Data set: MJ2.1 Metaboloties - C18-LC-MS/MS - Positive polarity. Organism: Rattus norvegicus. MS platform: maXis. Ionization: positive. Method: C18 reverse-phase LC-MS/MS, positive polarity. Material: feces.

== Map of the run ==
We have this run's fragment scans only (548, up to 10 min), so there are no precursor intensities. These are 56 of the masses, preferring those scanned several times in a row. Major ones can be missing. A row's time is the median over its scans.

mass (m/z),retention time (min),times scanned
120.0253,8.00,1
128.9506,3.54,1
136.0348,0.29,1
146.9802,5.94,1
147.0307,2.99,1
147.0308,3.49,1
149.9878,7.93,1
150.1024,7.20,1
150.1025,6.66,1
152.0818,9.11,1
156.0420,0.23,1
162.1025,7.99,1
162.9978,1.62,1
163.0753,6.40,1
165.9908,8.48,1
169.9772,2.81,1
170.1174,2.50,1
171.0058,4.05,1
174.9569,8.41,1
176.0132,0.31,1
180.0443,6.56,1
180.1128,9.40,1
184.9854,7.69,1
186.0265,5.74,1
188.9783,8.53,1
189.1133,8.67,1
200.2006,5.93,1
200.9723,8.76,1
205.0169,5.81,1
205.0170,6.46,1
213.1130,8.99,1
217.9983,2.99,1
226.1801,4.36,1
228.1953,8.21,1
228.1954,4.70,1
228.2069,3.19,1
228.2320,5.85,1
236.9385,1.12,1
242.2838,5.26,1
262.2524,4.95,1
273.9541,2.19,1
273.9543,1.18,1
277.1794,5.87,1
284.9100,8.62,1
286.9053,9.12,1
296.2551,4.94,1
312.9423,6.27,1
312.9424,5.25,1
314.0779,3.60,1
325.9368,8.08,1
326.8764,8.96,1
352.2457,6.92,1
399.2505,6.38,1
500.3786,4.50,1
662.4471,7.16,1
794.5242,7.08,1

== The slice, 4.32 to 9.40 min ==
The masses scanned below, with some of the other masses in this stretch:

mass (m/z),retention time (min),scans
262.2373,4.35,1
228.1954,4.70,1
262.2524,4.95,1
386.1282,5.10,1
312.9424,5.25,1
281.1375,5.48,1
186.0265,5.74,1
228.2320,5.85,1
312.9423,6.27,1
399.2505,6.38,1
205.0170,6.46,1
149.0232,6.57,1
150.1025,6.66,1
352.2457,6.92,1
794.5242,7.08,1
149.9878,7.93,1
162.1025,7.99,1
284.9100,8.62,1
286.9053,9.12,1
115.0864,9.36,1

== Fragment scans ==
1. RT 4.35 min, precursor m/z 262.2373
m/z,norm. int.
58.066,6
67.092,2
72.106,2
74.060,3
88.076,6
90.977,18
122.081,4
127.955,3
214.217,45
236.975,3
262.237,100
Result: Ion formula C14H32NO3+; adduct and structure open. (p = 0.94). Class: Organonitrogen compounds.
Peak assignments: 58.066 C3H8N+; 74.060 C3H8NO+; 88.076 C4H10NO+; 122.081 C4H12NO3+; 214.217 C13H28NO+ (loss of CH4O2); 262.237 C14H32NO3+ (precursor)
Ranked candidates for C14H32NO3 [M]+: 0.15 CCCCCCCCCC[N+](O)(CCO)CCO (in silico); 0.85 not listed

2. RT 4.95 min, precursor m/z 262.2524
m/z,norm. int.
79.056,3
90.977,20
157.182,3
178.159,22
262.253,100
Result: Ion formula C18H32N+; adduct and structure open. (p = 0.94).
Peak assignments: 178.159 C12H20N+ (loss of C6H12); 262.253 C18H32N+ (precursor)

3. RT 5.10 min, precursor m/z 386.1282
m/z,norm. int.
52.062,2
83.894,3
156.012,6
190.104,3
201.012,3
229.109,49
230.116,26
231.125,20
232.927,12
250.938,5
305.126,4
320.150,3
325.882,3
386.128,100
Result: Likely formula C18H19N5O3S ([M+H]+, ion C18H20N5O3S+). (p = 0.97).
Peak assignments: 156.012 C6H6NO2S+; 229.109 C12H13N4O+; 230.116 C12H14N4O+•; 231.125 C12H15N4O+; 320.150 C18H18N5O+ (loss of H2O2S); 386.128 C18H20N5O3S+ (precursor)
Ranked candidates for C18H19N5O3S [M+H]+: 0.11 Nc1ccc(S(=O)(=O)Nc2nc3ccccc3nc2N2CCOCC2)cc1; 0.89 not listed

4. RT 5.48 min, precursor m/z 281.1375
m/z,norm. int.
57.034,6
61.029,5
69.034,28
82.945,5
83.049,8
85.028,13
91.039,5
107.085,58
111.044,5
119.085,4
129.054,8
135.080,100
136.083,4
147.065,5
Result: Ion formula C15H21O5+; adduct and structure open. (p = 1.00).
Peak assignments: 57.034 C3H5O+; 61.029 C2H5O2+; 69.034 C4H5O+; 83.049 C5H7O+; 85.028 C4H5O2+; 91.039 C3H7O3+; 107.085 C8H11+; 111.044 C6H7O2+; 129.054 C6H9O3+; 135.080 C9H11O+; 147.065 C6H11O4+
Ranked candidates for C15H22O6 [M+H-H2O]+: 0.27 Cc1ccc(C2OC(CO)C(O)C(C(O)CO)O2)cc1C; 0.09 Cc1ccc(C2OCC(O)C(C(O)C(O)CO)O2)cc1C; 0.07 Cc1ccc(C2OCC(O)C(C(O)C(O)CO)O2)c(C)c1; 0.57 not listed

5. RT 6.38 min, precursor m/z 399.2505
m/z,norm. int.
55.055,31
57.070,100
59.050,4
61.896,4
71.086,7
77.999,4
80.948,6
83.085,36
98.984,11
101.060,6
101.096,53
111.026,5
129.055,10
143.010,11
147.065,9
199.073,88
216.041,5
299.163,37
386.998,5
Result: Ion formula C18H40O7P+; adduct and structure open. (p = 1.00).
Peak assignments: 55.055 C4H7+; 57.070 C4H9+; 59.050 C3H7O+; 71.086 C5H11+; 83.085 C6H11+; 98.984 H4O4P+; 101.060 C5H9O2+; 101.096 C6H13O+; 129.055 C6H9O3+; 143.010 C2H8O5P+; 147.065 C6H11O4+; 199.073 C6H16O5P+; 299.163 C12H28O6P+

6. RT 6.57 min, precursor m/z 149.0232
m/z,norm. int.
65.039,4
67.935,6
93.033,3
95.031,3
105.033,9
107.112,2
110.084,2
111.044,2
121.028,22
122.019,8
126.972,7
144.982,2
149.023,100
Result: Ion formula C8H5O3+; adduct and structure open. (p = 0.99).
Peak assignments: 65.039 C5H5+ (loss of C3O3); 93.033 C6H5O+ (loss of C2O2); 105.033 C7H5O+ (loss of CO2); 121.028 C7H5O2+ (loss of CO); 149.023 C8H5O3+ (precursor)

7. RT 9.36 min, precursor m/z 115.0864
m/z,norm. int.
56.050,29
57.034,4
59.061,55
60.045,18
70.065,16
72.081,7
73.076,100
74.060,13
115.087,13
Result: Likely formula C5H10N2O ([M+H]+, ion C5H11N2O+). (p = 0.89).
Peak assignments: 56.050 C3H6N+ (loss of C2H5NO); 57.034 C3H5O+ (loss of C2H6N2); 59.061 C2H7N2+ (loss of C3H4O); 60.045 C2H6NO+ (loss of C3H5N); 70.065 C4H8N+ (loss of CH3NO); 72.081 C4H10N+ (loss of HNCO); 73.076 C3H9N2+ (loss of C2H2O); 74.060 C3H8NO+ (loss of C2H3N); 115.087 C5H11N2O+ (precursor)
Ranked candidates for C5H10N2O [M+H]+: 0.08 N-(1-aminopropylidene)acetamide, CCC(N)=NC(C)=O; 0.05 N-ethanimidoyl-N-methylacetamide, CC(=N)N(C)C(C)=O; 0.87 not listed

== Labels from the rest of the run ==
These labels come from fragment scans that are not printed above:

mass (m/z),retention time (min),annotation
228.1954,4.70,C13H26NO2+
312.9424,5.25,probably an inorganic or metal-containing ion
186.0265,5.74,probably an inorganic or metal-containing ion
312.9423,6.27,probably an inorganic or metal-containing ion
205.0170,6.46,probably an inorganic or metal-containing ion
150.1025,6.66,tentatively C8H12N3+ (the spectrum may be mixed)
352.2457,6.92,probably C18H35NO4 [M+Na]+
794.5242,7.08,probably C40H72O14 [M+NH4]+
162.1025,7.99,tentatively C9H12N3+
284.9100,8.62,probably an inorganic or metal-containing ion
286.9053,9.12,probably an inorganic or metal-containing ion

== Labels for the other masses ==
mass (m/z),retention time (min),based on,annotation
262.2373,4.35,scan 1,C14H32NO3+
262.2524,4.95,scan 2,C18H32N+
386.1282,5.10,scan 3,probably C18H19N5O3S [M+H]+
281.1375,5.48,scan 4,C15H21O5+
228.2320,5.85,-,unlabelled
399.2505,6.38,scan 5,C18H40O7P+
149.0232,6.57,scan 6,C8H5O3+
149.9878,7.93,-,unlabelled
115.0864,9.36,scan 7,probably C5H10N2O [M+H]+